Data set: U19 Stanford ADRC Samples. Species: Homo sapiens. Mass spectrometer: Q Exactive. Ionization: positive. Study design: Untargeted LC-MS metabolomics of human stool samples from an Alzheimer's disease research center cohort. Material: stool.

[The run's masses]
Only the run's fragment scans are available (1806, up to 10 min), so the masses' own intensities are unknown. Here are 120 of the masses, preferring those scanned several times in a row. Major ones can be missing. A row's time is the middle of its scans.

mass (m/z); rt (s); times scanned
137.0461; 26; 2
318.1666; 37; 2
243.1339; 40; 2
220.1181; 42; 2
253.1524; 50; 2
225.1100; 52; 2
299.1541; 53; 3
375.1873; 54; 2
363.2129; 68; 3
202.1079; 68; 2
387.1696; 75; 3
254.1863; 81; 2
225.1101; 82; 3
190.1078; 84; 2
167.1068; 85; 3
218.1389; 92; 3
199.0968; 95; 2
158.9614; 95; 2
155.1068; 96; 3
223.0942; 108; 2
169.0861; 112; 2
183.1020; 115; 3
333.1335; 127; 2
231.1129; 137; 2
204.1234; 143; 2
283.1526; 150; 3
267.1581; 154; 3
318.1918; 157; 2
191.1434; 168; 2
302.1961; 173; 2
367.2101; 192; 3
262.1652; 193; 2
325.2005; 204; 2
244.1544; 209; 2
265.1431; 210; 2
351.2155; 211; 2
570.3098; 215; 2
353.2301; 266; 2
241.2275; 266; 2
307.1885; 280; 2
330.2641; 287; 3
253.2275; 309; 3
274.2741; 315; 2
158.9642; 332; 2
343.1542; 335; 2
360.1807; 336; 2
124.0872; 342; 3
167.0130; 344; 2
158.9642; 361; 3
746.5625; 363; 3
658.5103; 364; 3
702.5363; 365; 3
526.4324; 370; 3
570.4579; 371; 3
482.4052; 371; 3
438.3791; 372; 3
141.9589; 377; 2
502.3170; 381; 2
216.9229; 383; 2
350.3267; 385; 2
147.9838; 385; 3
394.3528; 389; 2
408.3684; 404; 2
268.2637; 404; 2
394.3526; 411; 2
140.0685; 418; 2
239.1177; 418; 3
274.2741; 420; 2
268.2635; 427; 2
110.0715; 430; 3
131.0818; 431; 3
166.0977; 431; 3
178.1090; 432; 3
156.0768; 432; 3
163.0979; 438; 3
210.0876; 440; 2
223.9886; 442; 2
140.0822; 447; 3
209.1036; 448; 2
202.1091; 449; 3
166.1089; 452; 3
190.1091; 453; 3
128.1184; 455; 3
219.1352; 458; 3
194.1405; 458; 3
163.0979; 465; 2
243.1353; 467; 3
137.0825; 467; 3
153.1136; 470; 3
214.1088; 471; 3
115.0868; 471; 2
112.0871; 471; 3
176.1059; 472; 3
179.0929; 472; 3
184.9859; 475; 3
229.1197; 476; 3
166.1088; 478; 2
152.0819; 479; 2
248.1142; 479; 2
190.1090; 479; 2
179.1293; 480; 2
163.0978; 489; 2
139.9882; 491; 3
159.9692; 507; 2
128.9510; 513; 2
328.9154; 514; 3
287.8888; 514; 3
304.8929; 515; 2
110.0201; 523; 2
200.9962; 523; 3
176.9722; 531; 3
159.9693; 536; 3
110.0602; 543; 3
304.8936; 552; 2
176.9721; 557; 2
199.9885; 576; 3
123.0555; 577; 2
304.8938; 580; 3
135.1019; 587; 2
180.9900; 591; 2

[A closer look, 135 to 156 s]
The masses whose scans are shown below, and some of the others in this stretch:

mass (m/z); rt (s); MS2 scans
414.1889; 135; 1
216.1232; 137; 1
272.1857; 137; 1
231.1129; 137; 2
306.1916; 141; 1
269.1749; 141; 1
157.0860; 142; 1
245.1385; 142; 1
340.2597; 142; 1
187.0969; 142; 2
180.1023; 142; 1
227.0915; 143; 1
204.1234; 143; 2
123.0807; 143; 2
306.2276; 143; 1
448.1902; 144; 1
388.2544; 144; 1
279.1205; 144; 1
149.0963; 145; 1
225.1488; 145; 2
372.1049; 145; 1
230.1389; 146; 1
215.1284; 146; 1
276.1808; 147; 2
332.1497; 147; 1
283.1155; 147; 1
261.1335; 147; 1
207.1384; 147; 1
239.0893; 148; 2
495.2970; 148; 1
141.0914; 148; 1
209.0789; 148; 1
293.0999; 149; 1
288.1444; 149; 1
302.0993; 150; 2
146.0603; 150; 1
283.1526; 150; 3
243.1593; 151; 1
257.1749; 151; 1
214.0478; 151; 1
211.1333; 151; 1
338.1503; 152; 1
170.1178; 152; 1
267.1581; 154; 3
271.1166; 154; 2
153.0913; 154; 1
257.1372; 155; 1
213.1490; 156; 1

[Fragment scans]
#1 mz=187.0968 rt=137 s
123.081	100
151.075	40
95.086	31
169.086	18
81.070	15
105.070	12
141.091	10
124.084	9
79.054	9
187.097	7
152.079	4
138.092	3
Ion formula C9H15O4+; adduct and structure open.
Peak formulas, by exact mass: 187.097 = C9H15O4+ precursor | 169.086 = C9H13O3+ | 151.075 = C9H11O2+ | 141.091 = C8H13O2+ | 123.081 = C8H11O+ | 105.070 = C8H9+ | 95.086 = C7H11+ | 81.070 = C6H9+ | 79.054 = C6H7+

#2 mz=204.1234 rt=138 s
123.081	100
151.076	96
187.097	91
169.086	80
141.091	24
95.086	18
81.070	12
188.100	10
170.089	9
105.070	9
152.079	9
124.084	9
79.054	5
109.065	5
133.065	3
Ion formula C9H18NO4+; adduct and structure open.
Peak formulas, by exact mass: 187.097 = C9H15O4+ | 169.086 = C9H13O3+ | 151.076 = C9H11O2+ | 141.091 = C8H13O2+ | 123.081 = C8H11O+ | 109.065 = C7H9O+ | 105.070 = C8H9+ | 95.086 = C7H11+ | 81.070 = C6H9+ | 79.054 = C6H7+

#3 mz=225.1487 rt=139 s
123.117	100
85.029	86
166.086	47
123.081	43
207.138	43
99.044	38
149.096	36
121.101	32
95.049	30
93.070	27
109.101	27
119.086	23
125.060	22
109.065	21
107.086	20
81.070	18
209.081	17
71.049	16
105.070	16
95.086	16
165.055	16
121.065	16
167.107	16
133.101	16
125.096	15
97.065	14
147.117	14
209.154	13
Ion C13H21O3+, likely [M+H]+ of C13H20O3; structure open.
Peak formulas, by exact mass: 207.138 = C13H19O2+ | 167.107 = C10H15O2+ | 149.096 = C10H13O+ | 147.117 = C11H15+ | 133.101 = C10H13+ | 125.096 = C8H13O+ | 125.060 = C7H9O2+ | 123.117 = C9H15+ | 123.081 = C8H11O+ | 121.101 = C9H13+ | 121.065 = C8H9O+ | 119.086 = C9H11+ | 109.101 = C8H13+ | 109.065 = C7H9O+ | 107.086 = C8H11+ | 105.070 = C8H9+ | 99.044 = C5H7O2+ | 97.065 = C6H9O+ | 95.086 = C7H11+ | 95.049 = C6H7O+ | 93.070 = C7H9+ | 85.029 = C4H5O2+ | 81.070 = C6H9+ | 71.049 = C4H7O+

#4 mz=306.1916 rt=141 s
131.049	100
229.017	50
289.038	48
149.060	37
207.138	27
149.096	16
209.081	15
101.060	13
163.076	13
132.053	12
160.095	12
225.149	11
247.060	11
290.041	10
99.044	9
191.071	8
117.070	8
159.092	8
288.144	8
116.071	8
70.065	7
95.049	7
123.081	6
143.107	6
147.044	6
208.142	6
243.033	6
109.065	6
Ion C14H28NO6+, likely [M+NH4]+ of C14H24O6; structure open. A better scan would help confirm this.
Peak formulas, by exact mass: 225.149 = C13H21O3+ | 207.138 = C13H19O2+ | 163.076 = C10H11O2+ | 149.096 = C10H13O+ | 149.060 = C9H9O2+ | 147.044 = C9H7O2+ | 143.107 = C8H15O2+ | 131.049 = C9H7O+ | 123.081 = C8H11O+ | 117.070 = C9H9+ | 109.065 = C7H9O+ | 101.060 = C5H9O2+ | 99.044 = C5H7O2+ | 95.049 = C6H7O+

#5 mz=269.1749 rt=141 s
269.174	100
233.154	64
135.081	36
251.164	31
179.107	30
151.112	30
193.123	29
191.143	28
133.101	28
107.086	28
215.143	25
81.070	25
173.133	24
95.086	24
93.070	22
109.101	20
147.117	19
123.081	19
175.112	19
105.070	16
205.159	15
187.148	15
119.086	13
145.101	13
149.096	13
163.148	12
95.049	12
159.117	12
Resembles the [M+H-H2O]+ spectrum of Dihydroartemisinin (CC1CCC2C(C)C(O)OC3OC4(C)CCC1C32OO4, m/z 267.1591); the precursor differs by +H2. That gives C15H25O4+. The scaffold is a hypothesis.
Peak formulas, by exact mass: 269.174 = C15H25O4+ precursor | 251.164 = C15H23O3+ | 233.154 = C15H21O2+ | 215.143 = C15H19O+ | 205.159 = C14H21O+ | 193.123 = C12H17O2+ | 191.143 = C13H19O+ | 187.148 = C14H19+ | 175.112 = C12H15O+ | 173.133 = C13H17+ | 163.148 = C12H19+ | 159.117 = C12H15+ | 151.112 = C10H15O+ | 149.096 = C10H13O+ | 147.117 = C11H15+ | 145.101 = C11H13+ | 135.081 = C9H11O+ | 133.101 = C10H13+ | 123.081 = C8H11O+ | 119.086 = C9H11+ | 109.101 = C8H13+ | 107.086 = C8H11+ | 105.070 = C8H9+ | 95.086 = C7H11+ | 95.049 = C6H7O+ | 93.070 = C7H9+ | 81.070 = C6H9+

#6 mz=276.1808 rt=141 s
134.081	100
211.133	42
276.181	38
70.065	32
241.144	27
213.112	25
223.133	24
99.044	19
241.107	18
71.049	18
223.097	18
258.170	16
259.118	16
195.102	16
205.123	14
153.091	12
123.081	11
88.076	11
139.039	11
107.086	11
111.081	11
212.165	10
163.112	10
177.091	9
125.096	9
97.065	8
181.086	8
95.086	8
Ion formula C13H26NO5+; adduct and structure open.
Peak formulas, by exact mass: 276.181 = C13H26NO5+ precursor | 258.170 = C13H24NO4+ | 241.144 = C13H21O4+ | 223.133 = C13H19O3+ | 213.112 = C11H17O4+ | 212.165 = C12H22NO2+ | 211.133 = C12H19O3+ | 205.123 = C13H17O2+ | 195.102 = C11H15O3+ | 181.086 = C10H13O3+ | 177.091 = C11H13O2+ | 163.112 = C11H15O+ | 139.039 = C7H7O3+ | 125.096 = C8H13O+ | 123.081 = C8H11O+ | 111.081 = C7H11O+ | 107.086 = C8H11+ | 99.044 = C5H7O2+ | 97.065 = C6H9O+ | 95.086 = C7H11+ | 71.049 = C4H7O+

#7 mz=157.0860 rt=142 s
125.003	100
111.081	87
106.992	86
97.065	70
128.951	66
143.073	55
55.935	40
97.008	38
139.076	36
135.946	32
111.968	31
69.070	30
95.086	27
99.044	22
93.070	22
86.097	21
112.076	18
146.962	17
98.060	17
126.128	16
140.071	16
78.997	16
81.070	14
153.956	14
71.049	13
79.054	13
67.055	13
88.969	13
Neutral losses: H2O to 139.076, CH2O2 to 111.081, C2H4O2 to 97.065, CH2O2 + H2O to 93.070. Low-mass fragments fit 139.076 C8H11O2+, 112.076 C6H10NO+, 111.081 C7H11O+, 99.044 C5H7O2+, 98.060 C5H8NO+, 97.065 C6H9O+, 95.086 C7H11+, 93.070 C7H9+, 81.070 C6H9+, 79.054 C6H7+, 71.049 C4H7O+, 69.070 C5H9+, 67.055 C5H7+. Formula: undetermined. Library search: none.

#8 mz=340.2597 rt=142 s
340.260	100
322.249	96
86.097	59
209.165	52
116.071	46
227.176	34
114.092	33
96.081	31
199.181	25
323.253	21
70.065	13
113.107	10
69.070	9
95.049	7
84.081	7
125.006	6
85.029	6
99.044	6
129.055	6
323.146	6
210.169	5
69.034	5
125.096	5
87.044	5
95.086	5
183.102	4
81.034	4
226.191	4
Best ion formula, uncertain: C18H34N3O3+.
Peak formulas, by exact mass: 340.260 = C18H34N3O3+ precursor | 322.249 = C18H32N3O2+ | 227.176 = C12H23N2O2+ | 226.191 = C12H24N3O+ | 209.165 = C12H21N2O+ | 199.181 = C11H23N2O+ | 183.102 = C10H15O3+ | 129.055 = C6H9O3+ | 125.096 = C8H13O+ | 116.071 = C5H10NO2+ | 114.092 = C6H12NO+ | 113.107 = C6H13N2+ | 99.044 = C5H7O2+ | 96.081 = C6H10N+ | 95.086 = C7H11+ | 95.049 = C6H7O+ | 87.044 = C4H7O2+ | 86.097 = C5H12N+ | 85.029 = C4H5O2+ | 84.081 = C5H10N+ | 81.034 = C5H5O+ | 70.065 = C4H8N+ | 69.070 = C5H9+ | 69.034 = C4H5O+

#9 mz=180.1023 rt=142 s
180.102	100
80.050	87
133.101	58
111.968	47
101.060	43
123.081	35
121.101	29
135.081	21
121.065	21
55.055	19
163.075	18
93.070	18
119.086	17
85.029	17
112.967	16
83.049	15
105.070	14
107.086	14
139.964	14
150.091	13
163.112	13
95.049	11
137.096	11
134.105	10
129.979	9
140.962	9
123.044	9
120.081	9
Ion formula C10H14NO2+; adduct and structure open.
Peak formulas, by exact mass: 180.102 = C10H14NO2+ precursor | 163.075 = C10H11O2+ | 150.091 = C9H12NO+ | 137.096 = C9H13O+ | 135.081 = C9H11O+ | 123.081 = C8H11O+ | 123.044 = C7H7O2+ | 121.101 = C9H13+ | 121.065 = C8H9O+ | 120.081 = C8H10N+ | 119.086 = C9H11+ | 107.086 = C8H11+ | 105.070 = C8H9+ | 101.060 = C5H9O2+ | 95.049 = C6H7O+ | 93.070 = C7H9+ | 85.029 = C4H5O2+ | 83.049 = C5H7O+ | 80.050 = C5H6N+ | 55.055 = C4H7+
Structure candidates for C10H14NO2 [M]+, most likely first: carboxybutylpyridinium, O=C(O)CCCC[n+]1ccccc1: 0.11 | none of these: 0.89

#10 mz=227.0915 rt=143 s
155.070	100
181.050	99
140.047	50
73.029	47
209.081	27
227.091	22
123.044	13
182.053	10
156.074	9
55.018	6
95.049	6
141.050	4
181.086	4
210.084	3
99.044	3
Ion C11H15O5+, likely [M+H]+ of C11H14O5; structure open.
Peak formulas, by exact mass: 227.091 = C11H15O5+ precursor | 209.081 = C11H13O4+ | 181.086 = C10H13O3+ | 181.050 = C9H9O4+ | 155.070 = C8H11O3+ | 140.047 = C7H8O3+• | 123.044 = C7H7O2+ | 95.049 = C6H7O+ | 73.029 = C3H5O2+ | 55.018 = C3H3O+
Structure candidates for C11H14O5 [M+H]+, most likely first: COc1cc(C(=O)CCO)cc(OC)c1O: 0.44 | COc1cc(C(=O)CCO)cc(CO)c1O: 0.03 | none of these: 0.53

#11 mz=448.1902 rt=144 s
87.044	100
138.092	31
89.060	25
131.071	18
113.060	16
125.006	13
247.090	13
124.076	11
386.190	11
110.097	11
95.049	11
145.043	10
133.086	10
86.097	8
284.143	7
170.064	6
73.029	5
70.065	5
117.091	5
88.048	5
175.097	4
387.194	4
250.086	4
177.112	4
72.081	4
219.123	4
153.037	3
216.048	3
Candidate ion formulas, none certain: C22H30N3O5S+, score 0.77. The first would be C22H29N3O5S as [M+H]+. If C22H30N3O5S+: peaks explained: 386.190 C21H28N3O2S+, 247.090 C13H15N2OS+, 175.097 C8H15O4+, 170.064 C8H12NOS+, 145.043 C5H9N2OS+, 138.092 C8H12NO+, 131.071 C6H11O3+, 125.006 C6H5OS+, 124.076 C7H10NO+, 117.091 C6H13O2+, 113.060 C6H9O2+, 110.097 C7H12N+, 95.049 C6H7O+, 87.044 C4H7O2+, 86.097 C5H12N+, 73.029 C3H5O2+, 70.065 C4H8N+. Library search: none.

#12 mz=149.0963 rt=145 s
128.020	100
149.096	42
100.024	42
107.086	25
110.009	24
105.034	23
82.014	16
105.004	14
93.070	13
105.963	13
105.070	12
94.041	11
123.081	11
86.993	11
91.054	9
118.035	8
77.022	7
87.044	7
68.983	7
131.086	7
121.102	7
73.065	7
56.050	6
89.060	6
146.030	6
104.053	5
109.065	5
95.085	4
Best ion formula, uncertain: C10H13O+. Much of the strong signal is not assigned to this ion.

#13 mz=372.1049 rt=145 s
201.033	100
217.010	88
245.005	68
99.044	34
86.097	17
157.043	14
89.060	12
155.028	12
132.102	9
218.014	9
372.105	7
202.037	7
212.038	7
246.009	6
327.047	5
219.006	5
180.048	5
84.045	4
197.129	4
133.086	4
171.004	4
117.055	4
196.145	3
Low-mass fragments fit 132.102 C6H14NO2+, 99.044 C5H7O2+, 89.060 C4H9O2+, 86.097 C5H12N+. Candidate ion formulas, none certain: C15H22N3O4S2+, score 0.47. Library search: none.

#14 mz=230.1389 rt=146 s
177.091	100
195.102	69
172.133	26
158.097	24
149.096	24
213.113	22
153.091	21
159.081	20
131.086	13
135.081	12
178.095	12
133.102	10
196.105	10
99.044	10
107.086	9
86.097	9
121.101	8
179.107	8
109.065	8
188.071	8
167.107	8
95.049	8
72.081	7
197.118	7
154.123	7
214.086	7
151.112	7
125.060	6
Ion formula C11H20NO4+; adduct and structure open.
Peak formulas, by exact mass: 213.113 = C11H17O4+ | 195.102 = C11H15O3+ | 177.091 = C11H13O2+ | 172.133 = C9H18NO2+ | 167.107 = C10H15O2+ | 159.081 = C11H11O+ | 158.097 = C11H12N+ | 154.123 = C9H16NO+ | 153.091 = C9H13O2+ | 151.112 = C10H15O+ | 149.096 = C10H13O+ | 135.081 = C9H11O+ | 133.102 = C10H13+ | 131.086 = C10H11+ | 125.060 = C7H9O2+ | 121.101 = C9H13+ | 109.065 = C7H9O+ | 107.086 = C8H11+ | 99.044 = C5H7O2+ | 95.049 = C6H7O+

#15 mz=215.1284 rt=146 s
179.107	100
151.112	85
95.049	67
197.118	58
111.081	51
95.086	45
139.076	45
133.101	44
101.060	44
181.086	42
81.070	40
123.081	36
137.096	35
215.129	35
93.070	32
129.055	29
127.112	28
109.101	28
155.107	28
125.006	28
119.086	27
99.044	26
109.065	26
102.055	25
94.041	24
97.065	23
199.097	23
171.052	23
Formula only (level 4): ion C11H19O4+; adduct uncertain.
Peak formulas, by exact mass: 215.129 = C11H19O4+ precursor | 199.097 = C10H15O4+ | 197.118 = C11H17O3+ | 181.086 = C10H13O3+ | 179.107 = C11H15O2+ | 155.107 = C9H15O2+ | 151.112 = C10H15O+ | 139.076 = C8H11O2+ | 137.096 = C9H13O+ | 133.101 = C10H13+ | 129.055 = C6H9O3+ | 127.112 = C8H15O+ | 123.081 = C8H11O+ | 119.086 = C9H11+ | 111.081 = C7H11O+ | 109.101 = C8H13+ | 109.065 = C7H9O+ | 101.060 = C5H9O2+ | 99.044 = C5H7O2+ | 97.065 = C6H9O+ | 95.086 = C7H11+ | 95.049 = C6H7O+ | 94.041 = C6H6O+• | 93.070 = C7H9+ | 81.070 = C6H9+

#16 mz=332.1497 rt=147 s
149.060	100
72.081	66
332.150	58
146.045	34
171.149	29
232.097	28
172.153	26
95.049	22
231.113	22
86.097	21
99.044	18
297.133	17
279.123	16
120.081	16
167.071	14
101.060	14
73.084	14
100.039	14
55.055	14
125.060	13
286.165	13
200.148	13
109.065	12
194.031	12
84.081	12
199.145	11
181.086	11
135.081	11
Best ion formula, uncertain: C18H22NO5+.
Peak formulas, by exact mass: 332.150 = C18H22NO5+ precursor | 279.123 = C15H19O5+ | 232.097 = C13H14NO3+ | 181.086 = C10H13O3+ | 167.071 = C9H11O3+ | 149.060 = C9H9O2+ | 146.045 = C5H8NO4+ | 135.081 = C9H11O+ | 125.060 = C7H9O2+ | 120.081 = C8H10N+ | 109.065 = C7H9O+ | 101.060 = C5H9O2+ | 100.039 = C4H6NO2+ | 99.044 = C5H7O2+ | 95.049 = C6H7O+ | 86.097 = C5H12N+ | 84.081 = C5H10N+ | 72.081 = C4H10N+ | 55.055 = C4H7+

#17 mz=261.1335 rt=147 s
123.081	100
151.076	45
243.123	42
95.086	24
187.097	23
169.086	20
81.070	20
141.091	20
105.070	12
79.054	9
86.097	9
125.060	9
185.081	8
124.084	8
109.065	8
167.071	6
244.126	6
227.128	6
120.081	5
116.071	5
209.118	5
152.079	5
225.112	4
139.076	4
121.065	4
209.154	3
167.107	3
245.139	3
Ion C12H21O6+, likely [M+H]+ of C12H20O6; structure open.
Peak formulas, by exact mass: 243.123 = C12H19O5+ | 225.112 = C12H17O4+ | 187.097 = C9H15O4+ | 185.081 = C9H13O4+ | 169.086 = C9H13O3+ | 167.071 = C9H11O3+ | 151.076 = C9H11O2+ | 141.091 = C8H13O2+ | 125.060 = C7H9O2+ | 123.081 = C8H11O+ | 109.065 = C7H9O+ | 105.070 = C8H9+ | 95.086 = C7H11+ | 81.070 = C6H9+ | 79.054 = C6H7+

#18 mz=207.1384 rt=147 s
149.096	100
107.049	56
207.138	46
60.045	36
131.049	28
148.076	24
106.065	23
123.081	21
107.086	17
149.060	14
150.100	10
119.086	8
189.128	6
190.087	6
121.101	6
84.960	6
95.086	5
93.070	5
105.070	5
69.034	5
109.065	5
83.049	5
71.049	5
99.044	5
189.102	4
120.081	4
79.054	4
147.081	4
Ion formula C13H19O2+; adduct and structure open.
Peak formulas, by exact mass: 207.138 = C13H19O2+ precursor | 189.128 = C13H17O+ | 149.096 = C10H13O+ | 149.060 = C9H9O2+ | 147.081 = C10H11O+ | 123.081 = C8H11O+ | 121.101 = C9H13+ | 119.086 = C9H11+ | 109.065 = C7H9O+ | 107.086 = C8H11+ | 107.049 = C7H7O+ | 105.070 = C8H9+ | 99.044 = C5H7O2+ | 95.086 = C7H11+ | 93.070 = C7H9+ | 83.049 = C5H7O+ | 79.054 = C6H7+ | 71.049 = C4H7O+ | 69.034 = C4H5O+

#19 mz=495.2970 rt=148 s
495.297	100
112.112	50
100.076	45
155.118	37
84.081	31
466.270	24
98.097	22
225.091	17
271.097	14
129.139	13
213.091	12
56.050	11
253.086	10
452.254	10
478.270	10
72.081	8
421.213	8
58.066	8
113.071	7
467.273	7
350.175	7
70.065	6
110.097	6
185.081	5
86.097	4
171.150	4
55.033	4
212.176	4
Ion C28H39N4O4+, likely [M+H]+ of C28H38N4O4; structure open. Likely class: Macrolactams.
Peak formulas, by exact mass: 495.297 = C28H39N4O4+ precursor | 478.270 = C28H36N3O4+ | 466.270 = C27H36N3O4+ | 452.254 = C26H34N3O4+ | 421.213 = C25H29N2O4+ | 350.175 = C22H24NO3+ | 271.097 = C16H15O4+ | 253.086 = C16H13O3+ | 225.091 = C15H13O2+ | 213.091 = C14H13O2+ | 212.176 = C11H22N3O+ | 185.081 = C9H13O4+ | 171.150 = C9H19N2O+ | 155.118 = C8H15N2O+ | 129.139 = C7H17N2+ | 113.071 = C5H9N2O+ | 112.112 = C7H14N+ | 110.097 = C7H12N+ | 100.076 = C5H10NO+ | 98.097 = C6H12N+ | 86.097 = C5H12N+ | 84.081 = C5H10N+ | 72.081 = C4H10N+ | 70.065 = C4H8N+ | 58.066 = C3H8N+ | 56.050 = C3H6N+
Structure candidates for C28H38N4O4 [M+H]+, most likely first: O=C1CC2NCCCNCCCCN(CCCN1)C(=O)CCc1ccc(O)c(c1)Oc1ccc2cc1 (in silico): 0.17 | O=C1CC2NCCCNCCCCN(CCCN1)C(=O)C(Cc1ccc(O)cc1)c1cc2ccc1O (in silico): 0.03 | none of these: 0.80

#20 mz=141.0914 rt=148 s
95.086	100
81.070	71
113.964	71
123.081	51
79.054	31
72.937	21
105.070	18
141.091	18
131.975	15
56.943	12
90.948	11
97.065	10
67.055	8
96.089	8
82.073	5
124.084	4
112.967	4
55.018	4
Ion formula C8H13O2+; adduct and structure open.
Peak formulas, by exact mass: 141.091 = C8H13O2+ precursor | 123.081 = C8H11O+ | 105.070 = C8H9+ | 97.065 = C6H9O+ | 95.086 = C7H11+ | 81.070 = C6H9+ | 79.054 = C6H7+ | 67.055 = C5H7+

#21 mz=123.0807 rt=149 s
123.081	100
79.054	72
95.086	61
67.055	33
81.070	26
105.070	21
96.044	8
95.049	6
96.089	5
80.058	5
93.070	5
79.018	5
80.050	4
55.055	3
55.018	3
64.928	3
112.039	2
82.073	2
Ion formula C8H11O+; adduct and structure open.
Peak formulas, by exact mass: 123.081 = C8H11O+ precursor | 105.070 = C8H9+ | 95.086 = C7H11+ | 95.049 = C6H7O+ | 93.070 = C7H9+ | 81.070 = C6H9+ | 79.054 = C6H7+ | 79.018 = C5H3O+ | 67.055 = C5H7+ | 55.055 = C4H7+ | 55.018 = C3H3O+

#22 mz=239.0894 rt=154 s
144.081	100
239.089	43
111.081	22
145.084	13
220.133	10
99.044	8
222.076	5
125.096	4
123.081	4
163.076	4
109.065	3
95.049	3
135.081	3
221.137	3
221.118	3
Best ion formula, uncertain: C10H16NaO5+. Another ion of the same compound would help confirm this.

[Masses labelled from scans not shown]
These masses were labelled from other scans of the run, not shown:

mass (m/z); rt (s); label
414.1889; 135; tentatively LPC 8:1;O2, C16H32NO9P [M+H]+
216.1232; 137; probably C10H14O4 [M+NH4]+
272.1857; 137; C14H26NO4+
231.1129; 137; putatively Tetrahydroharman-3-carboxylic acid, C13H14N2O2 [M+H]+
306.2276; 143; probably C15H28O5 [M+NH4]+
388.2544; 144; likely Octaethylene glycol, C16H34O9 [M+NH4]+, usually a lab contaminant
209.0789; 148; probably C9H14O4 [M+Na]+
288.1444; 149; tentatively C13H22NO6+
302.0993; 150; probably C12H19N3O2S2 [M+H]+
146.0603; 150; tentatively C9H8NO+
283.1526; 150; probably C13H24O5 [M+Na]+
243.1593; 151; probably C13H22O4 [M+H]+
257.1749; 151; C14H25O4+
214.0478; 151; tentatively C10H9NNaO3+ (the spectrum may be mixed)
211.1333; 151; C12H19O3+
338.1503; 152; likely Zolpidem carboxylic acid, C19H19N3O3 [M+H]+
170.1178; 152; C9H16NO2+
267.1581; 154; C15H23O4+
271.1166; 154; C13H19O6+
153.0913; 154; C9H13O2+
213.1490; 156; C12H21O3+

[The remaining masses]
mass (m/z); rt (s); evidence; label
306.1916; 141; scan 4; probably C14H24O6 [M+NH4]+
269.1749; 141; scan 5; C15H25O4+
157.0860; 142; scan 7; unknown
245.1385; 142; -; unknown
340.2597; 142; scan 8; tentatively C18H34N3O3+
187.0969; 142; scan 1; C9H15O4+
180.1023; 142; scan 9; C10H14NO2+
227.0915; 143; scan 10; probably C11H14O5 [M+H]+
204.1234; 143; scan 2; C9H18NO4+
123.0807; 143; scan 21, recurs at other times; C8H11O+ (perhaps background, or a peak's tail)
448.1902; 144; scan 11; unknown
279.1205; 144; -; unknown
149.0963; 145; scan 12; tentatively C10H13O+ (the spectrum may be mixed)
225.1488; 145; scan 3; probably C13H20O3 [M+H]+
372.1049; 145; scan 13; unknown
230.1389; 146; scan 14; C11H20NO4+
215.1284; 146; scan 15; C11H19O4+
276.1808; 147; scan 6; C13H26NO5+
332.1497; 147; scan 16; tentatively C18H22NO5+
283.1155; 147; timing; probably [M+Na]+ of the molecule that gives 261.1335 (C12H20O6)
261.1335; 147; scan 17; probably C12H20O6 [M+H]+
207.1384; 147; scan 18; C13H19O2+
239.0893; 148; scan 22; tentatively C10H16NaO5+
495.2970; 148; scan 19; probably C28H38N4O4 [M+H]+
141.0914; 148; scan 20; C8H13O2+
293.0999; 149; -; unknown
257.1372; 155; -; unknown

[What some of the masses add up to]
- At 147 s, 2 masses probably come from one molecule, C12H20O6: 261.1335 [M+H]+ and 283.1155 [M+Na]+.